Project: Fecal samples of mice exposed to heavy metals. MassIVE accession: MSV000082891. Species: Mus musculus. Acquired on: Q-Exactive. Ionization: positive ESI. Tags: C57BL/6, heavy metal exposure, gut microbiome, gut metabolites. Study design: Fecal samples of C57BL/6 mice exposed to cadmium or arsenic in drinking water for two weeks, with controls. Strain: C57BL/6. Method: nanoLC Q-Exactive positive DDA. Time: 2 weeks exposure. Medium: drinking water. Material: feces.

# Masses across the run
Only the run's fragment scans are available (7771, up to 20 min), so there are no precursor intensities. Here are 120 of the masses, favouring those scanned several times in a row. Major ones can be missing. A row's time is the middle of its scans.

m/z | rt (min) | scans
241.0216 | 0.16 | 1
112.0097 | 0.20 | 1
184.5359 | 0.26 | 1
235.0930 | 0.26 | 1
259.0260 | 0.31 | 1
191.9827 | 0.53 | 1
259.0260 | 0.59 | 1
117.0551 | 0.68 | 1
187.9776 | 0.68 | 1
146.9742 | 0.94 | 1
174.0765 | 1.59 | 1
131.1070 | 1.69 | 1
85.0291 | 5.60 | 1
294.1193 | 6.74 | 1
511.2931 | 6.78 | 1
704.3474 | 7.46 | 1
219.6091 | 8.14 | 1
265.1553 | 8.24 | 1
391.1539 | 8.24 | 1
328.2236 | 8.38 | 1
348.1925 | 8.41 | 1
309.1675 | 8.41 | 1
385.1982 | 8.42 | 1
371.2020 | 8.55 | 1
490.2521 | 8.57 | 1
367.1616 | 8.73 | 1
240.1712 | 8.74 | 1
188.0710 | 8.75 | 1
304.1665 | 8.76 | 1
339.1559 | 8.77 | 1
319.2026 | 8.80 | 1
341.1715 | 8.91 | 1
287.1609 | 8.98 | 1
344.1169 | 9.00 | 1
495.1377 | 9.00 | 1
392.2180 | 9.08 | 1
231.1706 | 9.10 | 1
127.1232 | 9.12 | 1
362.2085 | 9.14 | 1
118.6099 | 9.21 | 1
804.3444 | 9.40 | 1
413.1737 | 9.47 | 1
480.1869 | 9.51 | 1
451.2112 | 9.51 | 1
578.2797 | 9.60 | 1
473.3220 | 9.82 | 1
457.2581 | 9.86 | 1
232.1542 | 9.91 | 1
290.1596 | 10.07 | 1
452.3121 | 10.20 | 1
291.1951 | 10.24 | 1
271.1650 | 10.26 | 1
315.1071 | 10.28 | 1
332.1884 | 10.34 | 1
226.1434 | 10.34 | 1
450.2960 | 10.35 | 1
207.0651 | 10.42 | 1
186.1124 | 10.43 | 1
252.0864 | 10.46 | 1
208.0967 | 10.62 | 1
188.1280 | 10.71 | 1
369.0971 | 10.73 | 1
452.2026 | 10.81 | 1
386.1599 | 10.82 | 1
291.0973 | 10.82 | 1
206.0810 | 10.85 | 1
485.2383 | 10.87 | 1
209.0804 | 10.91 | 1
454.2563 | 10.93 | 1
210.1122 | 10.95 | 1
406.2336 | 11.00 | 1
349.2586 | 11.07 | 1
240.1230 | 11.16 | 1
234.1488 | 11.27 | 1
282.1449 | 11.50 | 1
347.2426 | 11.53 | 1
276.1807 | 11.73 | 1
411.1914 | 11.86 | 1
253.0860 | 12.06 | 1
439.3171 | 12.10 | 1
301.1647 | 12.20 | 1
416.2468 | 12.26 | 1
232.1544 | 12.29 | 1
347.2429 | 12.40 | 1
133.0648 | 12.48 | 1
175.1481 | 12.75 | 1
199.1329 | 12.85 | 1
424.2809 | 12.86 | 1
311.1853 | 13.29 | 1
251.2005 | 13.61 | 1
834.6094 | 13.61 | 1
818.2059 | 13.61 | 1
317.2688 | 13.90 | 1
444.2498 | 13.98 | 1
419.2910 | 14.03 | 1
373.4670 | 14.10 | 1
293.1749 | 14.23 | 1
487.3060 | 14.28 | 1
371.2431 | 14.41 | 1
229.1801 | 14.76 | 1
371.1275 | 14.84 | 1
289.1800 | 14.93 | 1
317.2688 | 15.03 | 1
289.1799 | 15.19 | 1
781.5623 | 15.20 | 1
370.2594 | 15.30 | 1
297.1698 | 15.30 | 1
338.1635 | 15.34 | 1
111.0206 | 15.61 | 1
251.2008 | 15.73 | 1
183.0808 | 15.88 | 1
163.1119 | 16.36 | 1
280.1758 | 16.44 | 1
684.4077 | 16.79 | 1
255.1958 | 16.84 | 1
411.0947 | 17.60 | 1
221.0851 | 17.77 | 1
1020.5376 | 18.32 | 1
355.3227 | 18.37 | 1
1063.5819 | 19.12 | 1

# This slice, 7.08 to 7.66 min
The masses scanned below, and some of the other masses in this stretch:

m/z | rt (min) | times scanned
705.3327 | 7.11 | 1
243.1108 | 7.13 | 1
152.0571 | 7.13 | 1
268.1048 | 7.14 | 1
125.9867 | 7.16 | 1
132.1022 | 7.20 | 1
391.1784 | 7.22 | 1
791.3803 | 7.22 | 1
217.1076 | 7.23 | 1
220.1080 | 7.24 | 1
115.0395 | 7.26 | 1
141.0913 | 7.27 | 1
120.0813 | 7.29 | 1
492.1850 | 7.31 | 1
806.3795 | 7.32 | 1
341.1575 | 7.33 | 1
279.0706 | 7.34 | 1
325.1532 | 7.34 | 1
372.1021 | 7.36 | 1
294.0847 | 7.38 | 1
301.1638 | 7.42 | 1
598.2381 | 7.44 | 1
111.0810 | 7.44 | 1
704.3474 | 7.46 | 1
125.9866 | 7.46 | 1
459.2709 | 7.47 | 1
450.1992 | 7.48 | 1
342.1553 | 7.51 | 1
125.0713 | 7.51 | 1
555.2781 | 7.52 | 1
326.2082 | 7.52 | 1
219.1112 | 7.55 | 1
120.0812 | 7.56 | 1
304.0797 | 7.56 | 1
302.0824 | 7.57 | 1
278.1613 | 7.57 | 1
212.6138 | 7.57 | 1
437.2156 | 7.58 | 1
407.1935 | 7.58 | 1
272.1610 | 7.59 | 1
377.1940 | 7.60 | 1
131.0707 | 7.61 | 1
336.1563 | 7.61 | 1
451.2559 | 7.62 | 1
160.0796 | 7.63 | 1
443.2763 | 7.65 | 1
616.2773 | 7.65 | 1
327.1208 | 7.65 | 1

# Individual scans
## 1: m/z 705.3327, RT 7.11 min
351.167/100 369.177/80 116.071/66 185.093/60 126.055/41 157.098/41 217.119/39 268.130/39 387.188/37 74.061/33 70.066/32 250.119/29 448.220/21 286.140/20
By mass alone: 116.071 C5H10NO2+, 74.061 C3H8NO+, 70.066 C4H8N+.

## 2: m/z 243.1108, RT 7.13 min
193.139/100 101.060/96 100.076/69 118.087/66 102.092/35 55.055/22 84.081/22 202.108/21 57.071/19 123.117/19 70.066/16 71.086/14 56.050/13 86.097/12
Neutral losses: C2H8NO4P to 102.092. By mass alone: 123.117 C9H15+, 118.087 C5H12NO2+, 102.092 C5H12NO+, 101.060 C5H9O2+, 100.076 C5H10NO+, 86.097 C5H12N+, 84.081 C5H10N+, 71.086 C5H11+, 70.066 C4H8N+, 57.071 C4H9+, 56.050 C3H6N+, 55.055 C4H7+.

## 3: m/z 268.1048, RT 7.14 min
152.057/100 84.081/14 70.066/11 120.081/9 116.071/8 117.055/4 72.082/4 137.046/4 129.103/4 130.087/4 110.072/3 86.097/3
Likely formula C10H13N5O4 ([M+H]+, ion C10H14N5O4+).
Peak assignments:
- m/z 70.066 C4H8N+ (C6H6N4O4 lost)
- m/z 72.082 C4H10N+ (C6H4N4O4 lost)
- m/z 84.081 C5H10N+ (C5H4N4O4 lost)
- m/z 116.071 C5H10NO2+ (C5H4N4O2 lost)
- m/z 117.055 C5H9O3+ (C5H5N5O lost)
- m/z 120.081 C8H10N+ (C2H4N4O4 lost)
- m/z 137.046 C5H5N4O+ (C5H9NO3 lost)
- m/z 152.057 C5H6N5O+ (C5H8O3 lost)
Chance of each structure for C10H13N5O4 [M+H]+:
- 10% 2'-Deoxyguanosine, N=c1nc(O)c2ncn(C3CC(O)C(CO)O3)c2[nH]1
- 4% O=c1[nH]c(NC2CC(O)C(CO)O2)nc2nc[nH]c12
- 86% not listed

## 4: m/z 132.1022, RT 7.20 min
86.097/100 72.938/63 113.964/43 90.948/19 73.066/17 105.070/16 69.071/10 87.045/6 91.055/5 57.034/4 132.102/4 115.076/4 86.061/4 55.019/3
Likely formula C6H13NO2 ([M+H]+, ion C6H14NO2+). Some main peaks are unassigned, so the spectrum may be mixed.

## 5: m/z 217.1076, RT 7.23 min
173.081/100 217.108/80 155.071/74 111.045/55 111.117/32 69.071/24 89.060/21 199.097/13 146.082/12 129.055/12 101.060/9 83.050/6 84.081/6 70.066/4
Tentative composition C10H17O5+.
Peak assignments:
- m/z 69.071 C5H9+ (C5H8O5 lost)
- m/z 83.050 C5H7O+ (C5H10O4 lost)
- m/z 89.060 C4H9O2+ (C6H8O3 lost)
- m/z 101.060 C5H9O2+ (C5H8O3 lost)
- m/z 111.045 C6H7O2+ (C4H10O3 lost)
- m/z 111.117 C8H15+ (C2H2O5 lost)
- m/z 129.055 C6H9O3+ (C4H8O2 lost)
- m/z 155.071 C8H11O3+ (C2H6O2 lost)
- m/z 173.081 C8H13O4+ (C2H4O lost)
- m/z 199.097 C10H15O4+ (H2O lost)
- m/z 217.108 C10H17O5+ precursor

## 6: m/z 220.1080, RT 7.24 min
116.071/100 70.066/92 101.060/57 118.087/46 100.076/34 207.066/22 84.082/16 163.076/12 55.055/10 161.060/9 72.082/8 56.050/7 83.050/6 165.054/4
Tentative composition C11H14N3O2+.
Peak assignments:
- m/z 55.055 C4H7+ (C7H7N3O2 lost)
- m/z 56.050 C3H6N+ (C8H8N2O2 lost)
- m/z 70.066 C4H8N+ (C7H6N2O2 lost)
- m/z 72.082 C4H10N+ (C7H4N2O2 lost)
- m/z 83.050 C5H7O+ (C6H7N3O lost)
- m/z 84.082 C5H10N+ (C6H4N2O2 lost)
- m/z 100.076 C5H10NO+ (C6H4N2O lost)
- m/z 101.060 C5H9O2+ (C6H5N3 lost)
- m/z 116.071 C5H10NO2+ (C6H4N2 lost)
- m/z 161.060 C10H9O2+ (CH5N3 lost)
- m/z 163.076 C10H11O2+ (CH3N3 lost)

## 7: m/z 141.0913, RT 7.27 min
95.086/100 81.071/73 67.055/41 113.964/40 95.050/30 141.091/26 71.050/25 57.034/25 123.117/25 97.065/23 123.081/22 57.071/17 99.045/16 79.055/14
Likely formula C8H12O2 ([M+H]+, ion C8H13O2+).
Peak assignments:
- m/z 57.034 C3H5O+ (C5H8O lost)
- m/z 57.071 C4H9+ (C4H4O2 lost)
- m/z 67.055 C5H7+ (C3H6O2 lost)
- m/z 71.050 C4H7O+ (C4H6O lost)
- m/z 79.055 C6H7+ (C2H6O2 lost)
- m/z 81.071 C6H9+ (C2H4O2 lost)
- m/z 95.050 C6H7O+ (C2H6O lost)
- m/z 95.086 C7H11+ (CH2O2 lost)
- m/z 97.065 C6H9O+ (C2H4O lost)
- m/z 99.045 C5H7O2+ (C3H6 lost)
- m/z 123.081 C8H11O+ (H2O lost)
- m/z 141.091 C8H13O2+ precursor

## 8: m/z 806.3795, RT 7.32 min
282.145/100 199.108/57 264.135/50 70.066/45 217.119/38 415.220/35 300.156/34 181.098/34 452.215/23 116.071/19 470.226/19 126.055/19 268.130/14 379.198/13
By mass alone: 116.071 C5H10NO2+, 70.066 C4H8N+.

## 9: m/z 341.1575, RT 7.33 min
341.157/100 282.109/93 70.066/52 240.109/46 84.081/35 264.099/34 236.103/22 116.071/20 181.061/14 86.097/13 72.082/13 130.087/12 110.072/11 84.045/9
By mass alone: 116.071 C5H10NO2+, 86.097 C5H12N+, 84.081 C5H10N+, 84.045 C4H6NO+, 72.082 C4H10N+, 70.066 C4H8N+.

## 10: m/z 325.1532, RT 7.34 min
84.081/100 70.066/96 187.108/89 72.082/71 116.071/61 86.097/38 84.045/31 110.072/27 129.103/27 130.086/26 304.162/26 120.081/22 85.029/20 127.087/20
By mass alone: 120.081 C8H10N+, 116.071 C5H10NO2+, 86.097 C5H12N+, 85.029 C4H5O2+, 84.081 C5H10N+, 84.045 C4H6NO+, 72.082 C4H10N+, 70.066 C4H8N+.

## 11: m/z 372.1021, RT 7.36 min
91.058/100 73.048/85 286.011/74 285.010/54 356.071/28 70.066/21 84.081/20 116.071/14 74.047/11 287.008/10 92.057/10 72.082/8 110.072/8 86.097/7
By mass alone: 116.071 C5H10NO2+, 86.097 C5H12N+, 84.081 C5H10N+, 72.082 C4H10N+, 70.066 C4H8N+.

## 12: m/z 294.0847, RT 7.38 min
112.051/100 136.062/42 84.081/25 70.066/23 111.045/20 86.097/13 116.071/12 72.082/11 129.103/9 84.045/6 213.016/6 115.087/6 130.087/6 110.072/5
By mass alone: 116.071 C5H10NO2+, 115.087 C5H11N2O+, 86.097 C5H12N+, 84.081 C5H10N+, 84.045 C4H6NO+, 72.082 C4H10N+, 70.066 C4H8N+.

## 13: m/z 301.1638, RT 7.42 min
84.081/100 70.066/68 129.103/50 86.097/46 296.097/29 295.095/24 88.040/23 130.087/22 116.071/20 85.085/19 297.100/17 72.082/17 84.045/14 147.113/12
By mass alone: 147.113 C6H15N2O2+, 116.071 C5H10NO2+, 88.040 C3H6NO2+, 86.097 C5H12N+, 84.081 C5H10N+, 84.045 C4H6NO+, 72.082 C4H10N+, 70.066 C4H8N+.

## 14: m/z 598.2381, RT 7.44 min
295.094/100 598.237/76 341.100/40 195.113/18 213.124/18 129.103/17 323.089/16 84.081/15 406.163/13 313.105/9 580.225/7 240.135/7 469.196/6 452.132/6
Likely formula C26H31N9O8 ([M+H]+, ion C26H32N9O8+). Likely class: Carboxylic acids and derivatives.
Peak assignments:
- m/z 84.081 C5H10N+
- m/z 129.103 C6H13N2O+
- m/z 195.113 C10H15N2O2+
- m/z 213.124 C10H17N2O3+
- m/z 240.135 C11H18N3O3+
- m/z 452.132 C20H18N7O6+ (C6H14N2O2 lost)
- m/z 469.196 C21H25N8O5+ (C5H7NO3 lost)
- m/z 598.237 C26H32N9O8+ precursor
Chance of each structure for C26H31N9O8 [M+H]+:
- 9% NCCCCC(NC(=O)CCC(NC(=O)c1ccc(N(C=O)Cc2cnc3nc(N)[nH]c(=O)c3n2)cc1)C(=O)O)C(=O)O (in silico)
- 3% Nc1nc2ncc(CN(C=O)c3ccc(C(=O)NC(CCC(=O)NCCCCC(N)C(=O)O)C(=O)O)cc3)nc2c(=O)[nH]1 (in silico)
- 88% not listed

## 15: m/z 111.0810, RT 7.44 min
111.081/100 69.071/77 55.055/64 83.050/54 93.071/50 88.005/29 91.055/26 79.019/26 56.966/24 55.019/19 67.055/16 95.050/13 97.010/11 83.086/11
The ion is C7H11O+.
Peak assignments:
- m/z 55.019 C3H3O+ (C4H8 lost)
- m/z 55.055 C4H7+ (C3H4O lost)
- m/z 67.055 C5H7+ (C2H4O lost)
- m/z 69.071 C5H9+ (C2H2O lost)
- m/z 83.050 C5H7O+ (C2H4 lost)
- m/z 83.086 C6H11+ (CO lost)
- m/z 93.071 C7H9+ (H2O lost)
- m/z 95.050 C6H7O+ (CH4 lost)
- m/z 111.081 C7H11O+ precursor

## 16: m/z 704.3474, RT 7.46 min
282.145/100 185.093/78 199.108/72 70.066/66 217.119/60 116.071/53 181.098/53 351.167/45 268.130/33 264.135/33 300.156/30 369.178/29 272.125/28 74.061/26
Tentative composition C29H50N7O13+.
Peak assignments:
- m/z 70.066 C4H8N+
- m/z 74.061 C3H8NO+
- m/z 116.071 C5H10NO2+
- m/z 181.098 C9H13N2O2+
- m/z 185.093 C8H13N2O3+
- m/z 199.108 C9H15N2O3+
- m/z 217.119 C9H17N2O4+
- m/z 264.135 C13H18N3O3+
- m/z 268.130 C12H18N3O4+
- m/z 282.145 C13H20N3O4+
- m/z 300.156 C13H22N3O5+

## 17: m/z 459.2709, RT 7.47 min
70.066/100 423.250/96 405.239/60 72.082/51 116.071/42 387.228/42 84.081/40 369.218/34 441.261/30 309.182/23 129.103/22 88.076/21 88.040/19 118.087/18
Neutral losses: H2O to 441.261, 2 H2O to 423.250, 3 H2O to 405.239. Candidate ion formulas, none certain: C22H39N2O8+ 0.62. If right, neutral C22H38N2O8, [M+H]+. Under C22H39N2O8+: assigned product ions: 441.261 C22H37N2O7+, 423.250 C22H35N2O6+, 405.239 C22H33N2O5+, 387.228 C22H31N2O4+, 369.218 C22H29N2O3+, 309.182 C16H25N2O4+, 129.103 C6H13N2O+, 118.087 C5H12NO2+, 116.071 C5H10NO2+, 88.076 C4H10NO+, 88.040 C3H6NO2+, 84.081 C5H10N+, 72.082 C4H10N+, 70.066 C4H8N+.

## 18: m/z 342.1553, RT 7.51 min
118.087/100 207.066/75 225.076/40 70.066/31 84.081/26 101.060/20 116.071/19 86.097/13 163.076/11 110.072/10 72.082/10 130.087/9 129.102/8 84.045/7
Tentative composition C16H24NO7+.
Peak assignments:
- m/z 70.066 C4H8N+
- m/z 72.082 C4H10N+
- m/z 84.045 C4H6NO+
- m/z 84.081 C5H10N+
- m/z 86.097 C5H12N+
- m/z 101.060 C5H9O2+
- m/z 116.071 C5H10NO2+
- m/z 118.087 C5H12NO2+
- m/z 130.087 C6H12NO2+
- m/z 163.076 C10H11O2+ (C6H13NO5 lost)
- m/z 207.066 C11H11O4+ (C5H13NO3 lost)
- m/z 225.076 C11H13O5+ (C5H11NO2 lost)

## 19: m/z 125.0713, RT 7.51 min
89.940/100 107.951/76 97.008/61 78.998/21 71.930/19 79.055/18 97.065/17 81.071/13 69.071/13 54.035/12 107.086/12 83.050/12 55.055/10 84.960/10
Tentative composition C6H9N2O+. The call may need more than this one scan. Some main peaks are unassigned, so the spectrum may be mixed.

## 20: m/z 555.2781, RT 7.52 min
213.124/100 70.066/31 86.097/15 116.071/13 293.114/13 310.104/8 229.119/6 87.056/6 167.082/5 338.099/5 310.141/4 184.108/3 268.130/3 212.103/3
Likely formula C24H38N6O9 ([M+H]+, ion C24H39N6O9+). Likely class: Polypeptides.
Peak assignments:
- m/z 70.066 C4H8N+
- m/z 86.097 C5H12N+
- m/z 87.056 C3H7N2O+
- m/z 116.071 C5H10NO2+
- m/z 167.082 C8H11N2O2+
- m/z 213.124 C10H17N2O3+
- m/z 229.119 C10H17N2O4+
- m/z 293.114 C14H17N2O5+
- m/z 310.104 C13H16N3O6+
- m/z 338.099 C14H16N3O7+

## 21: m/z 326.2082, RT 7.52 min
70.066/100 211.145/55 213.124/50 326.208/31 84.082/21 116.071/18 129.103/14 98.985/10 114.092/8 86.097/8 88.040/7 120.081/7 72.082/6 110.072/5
Likely formula C16H27N3O4 ([M+H]+, ion C16H28N3O4+).
Peak assignments:
- m/z 70.066 C4H8N+
- m/z 72.082 C4H10N+
- m/z 84.082 C5H10N+
- m/z 86.097 C5H12N+
- m/z 88.040 C3H6NO2+
- m/z 110.072 C5H8N3+
- m/z 114.092 C6H12NO+
- m/z 116.071 C5H10NO2+
- m/z 120.081 C8H10N+
- m/z 129.103 C6H13N2O+ (C10H15NO3 lost)
- m/z 211.145 C11H19N2O2+ (C5H9NO2 lost)
- m/z 213.124 C10H17N2O3+ (C6H11NO lost)
- m/z 326.208 C16H28N3O4+ precursor
Chance of each structure for C16H27N3O4 [M+H]+:
- 55% Ile-Pro-Pro, CCC(C)C(N)C(=O)N1CCCC1C(=O)N1CCCC1C(=O)O
- 13% Leu-Pro-Pro, CC(C)CC(N)C(=O)N1CCCC1C(=O)N1CCCC1C(=O)O
- 32% not listed

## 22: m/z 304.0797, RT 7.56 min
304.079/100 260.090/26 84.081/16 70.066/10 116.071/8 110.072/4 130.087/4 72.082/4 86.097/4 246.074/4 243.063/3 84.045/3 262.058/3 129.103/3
Neutral losses: CO2 to 260.090. By mass alone: 116.071 C5H10NO2+, 86.097 C5H12N+, 84.081 C5H10N+, 84.045 C4H6NO+, 72.082 C4H10N+, 70.066 C4H8N+. Candidate ion formulas, none certain: C13H15NNaO6+ 0.23.

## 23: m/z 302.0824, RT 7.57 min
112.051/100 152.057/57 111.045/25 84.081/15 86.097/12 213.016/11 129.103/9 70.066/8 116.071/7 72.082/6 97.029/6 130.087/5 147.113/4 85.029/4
By mass alone: 116.071 C5H10NO2+, 97.029 C5H5O2+, 86.097 C5H12N+, 84.081 C5H10N+, 72.082 C4H10N+, 70.066 C4H8N+.

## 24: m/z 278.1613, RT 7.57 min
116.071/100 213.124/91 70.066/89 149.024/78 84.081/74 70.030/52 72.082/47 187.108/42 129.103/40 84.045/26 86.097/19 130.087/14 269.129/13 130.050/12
By mass alone: 130.050 C5H8NO3+, 116.071 C5H10NO2+, 86.097 C5H12N+, 84.081 C5H10N+, 84.045 C4H6NO+, 72.082 C4H10N+, 70.066 C4H8N+, 70.030 C3H4NO+.

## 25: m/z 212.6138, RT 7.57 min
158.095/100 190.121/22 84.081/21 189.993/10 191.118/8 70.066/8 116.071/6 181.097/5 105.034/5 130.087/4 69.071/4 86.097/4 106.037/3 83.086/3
No confident match or formula.

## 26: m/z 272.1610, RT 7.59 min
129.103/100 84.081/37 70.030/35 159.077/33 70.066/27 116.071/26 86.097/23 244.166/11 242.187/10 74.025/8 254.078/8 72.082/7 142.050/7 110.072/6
Likely formula C12H21N3O4 ([M+H]+, ion C12H22N3O4+).
Peak assignments:
- m/z 70.030 C3H4NO+
- m/z 70.066 C4H8N+
- m/z 72.082 C4H10N+
- m/z 74.025 C2H4NO2+ (C10H18N2O2 lost)
- m/z 84.081 C5H10N+ (C7H12N2O4 lost)
- m/z 86.097 C5H12N+ (C7H10N2O4 lost)
- m/z 110.072 C5H8N3+ (C7H14O4 lost)
- m/z 116.071 C5H10NO2+ (C7H12N2O2 lost)
- m/z 129.103 C6H13N2O+ (C6H9NO3 lost)
- m/z 142.050 C6H8NO3+ (C6H14N2O lost)
- m/z 159.077 C6H11N2O3+ (C6H11NO lost)
- m/z 244.166 C11H22N3O3+ (CO lost)

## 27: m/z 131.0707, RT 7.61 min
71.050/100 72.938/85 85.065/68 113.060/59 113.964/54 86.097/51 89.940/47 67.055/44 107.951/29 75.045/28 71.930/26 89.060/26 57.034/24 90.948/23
Neutral losses: H2O to 113.060, CH2O2 to 85.065, C2H4O2 to 71.050, CH2O2 + H2O to 67.055. By mass alone: 89.060 C4H9O2+, 85.065 C5H9O+, 75.045 C3H7O2+, 71.050 C4H7O+, 67.055 C5H7+, 57.034 C3H5O+.

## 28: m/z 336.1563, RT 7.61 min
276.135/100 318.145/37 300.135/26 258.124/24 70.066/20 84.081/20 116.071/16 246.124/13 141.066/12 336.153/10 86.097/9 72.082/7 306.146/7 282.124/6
Level 4: C16H21N3O5 | [M+H]+.
Peak assignments:
- m/z 70.066 C4H8N+
- m/z 72.082 C4H10N+
- m/z 84.081 C5H10N+
- m/z 86.097 C5H12N+
- m/z 116.071 C5H10NO2+
- m/z 141.066 C6H9N2O2+ (C10H13NO3 lost)
- m/z 246.124 C13H16N3O2+ (C3H6O3 lost)
- m/z 258.124 C14H16N3O2+ (C2H6O3 lost)
- m/z 276.135 C14H18N3O3+ (C2H4O2 lost)
- m/z 282.124 C16H16N3O2+ (3 H2O lost)
- m/z 300.135 C16H18N3O3+ (2 H2O lost)
- m/z 306.146 C15H20N3O4+ (CH2O lost)
- m/z 318.145 C16H20N3O4+ (H2O lost)
- m/z 336.153 C16H22N3O5+ precursor

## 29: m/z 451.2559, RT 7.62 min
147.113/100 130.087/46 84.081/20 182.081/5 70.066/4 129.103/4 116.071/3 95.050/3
Tentative composition C22H35N4O6+.
Peak assignments:
- m/z 70.066 C4H8N+
- m/z 84.081 C5H10N+
- m/z 130.087 C6H12NO2+
- m/z 147.113 C6H15N2O2+
- m/z 182.081 C9H12NO3+

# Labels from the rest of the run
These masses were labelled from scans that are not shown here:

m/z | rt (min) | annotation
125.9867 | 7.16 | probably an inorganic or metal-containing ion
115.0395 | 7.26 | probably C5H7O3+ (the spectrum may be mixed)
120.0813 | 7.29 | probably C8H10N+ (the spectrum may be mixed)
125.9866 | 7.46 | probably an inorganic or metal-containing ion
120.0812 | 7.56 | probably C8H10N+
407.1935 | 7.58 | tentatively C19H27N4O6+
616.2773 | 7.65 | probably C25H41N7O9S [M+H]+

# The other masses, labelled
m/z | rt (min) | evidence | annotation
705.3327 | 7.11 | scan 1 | no label
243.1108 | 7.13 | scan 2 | no label
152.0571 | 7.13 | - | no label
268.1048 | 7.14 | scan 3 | probably C10H13N5O4 [M+H]+
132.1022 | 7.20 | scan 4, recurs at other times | probably C6H13NO2 [M+H]+ (the spectrum may be mixed) (perhaps background, or a peak's tail)
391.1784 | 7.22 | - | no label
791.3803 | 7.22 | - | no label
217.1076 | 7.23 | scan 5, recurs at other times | tentatively C10H17O5+ (perhaps background, or a peak's tail)
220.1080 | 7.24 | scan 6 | tentatively C11H14N3O2+
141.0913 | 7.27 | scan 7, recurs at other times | probably C8H12O2 [M+H]+ (perhaps background, or a peak's tail)
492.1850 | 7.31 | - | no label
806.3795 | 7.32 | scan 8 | no label
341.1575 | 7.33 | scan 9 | no label
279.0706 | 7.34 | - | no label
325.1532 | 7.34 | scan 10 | no label
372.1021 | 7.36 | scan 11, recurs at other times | no label (perhaps background, or a peak's tail)
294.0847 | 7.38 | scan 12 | no label
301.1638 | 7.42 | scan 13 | no label
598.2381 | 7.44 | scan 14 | probably C26H31N9O8 [M+H]+
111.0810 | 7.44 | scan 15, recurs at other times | C7H11O+ (perhaps background, or a peak's tail)
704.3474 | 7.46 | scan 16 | tentatively C29H50N7O13+
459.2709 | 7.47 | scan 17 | no label
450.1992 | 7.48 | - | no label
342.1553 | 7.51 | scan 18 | tentatively C16H24NO7+
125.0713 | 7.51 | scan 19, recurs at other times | tentatively C6H9N2O+ (the spectrum may be mixed) (perhaps background, or a peak's tail)
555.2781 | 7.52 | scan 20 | probably C24H38N6O9 [M+H]+
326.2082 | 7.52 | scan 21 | probably C16H27N3O4 [M+H]+
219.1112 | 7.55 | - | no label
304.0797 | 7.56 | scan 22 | no label
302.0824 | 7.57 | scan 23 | no label
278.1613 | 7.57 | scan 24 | no label
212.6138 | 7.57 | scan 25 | no label
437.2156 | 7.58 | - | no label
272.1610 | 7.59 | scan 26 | probably C12H21N3O4 [M+H]+
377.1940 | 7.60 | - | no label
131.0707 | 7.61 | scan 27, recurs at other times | no label (perhaps background, or a peak's tail)
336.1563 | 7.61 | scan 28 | probably C16H21N3O5 [M+H]+
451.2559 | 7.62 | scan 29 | tentatively C22H35N4O6+
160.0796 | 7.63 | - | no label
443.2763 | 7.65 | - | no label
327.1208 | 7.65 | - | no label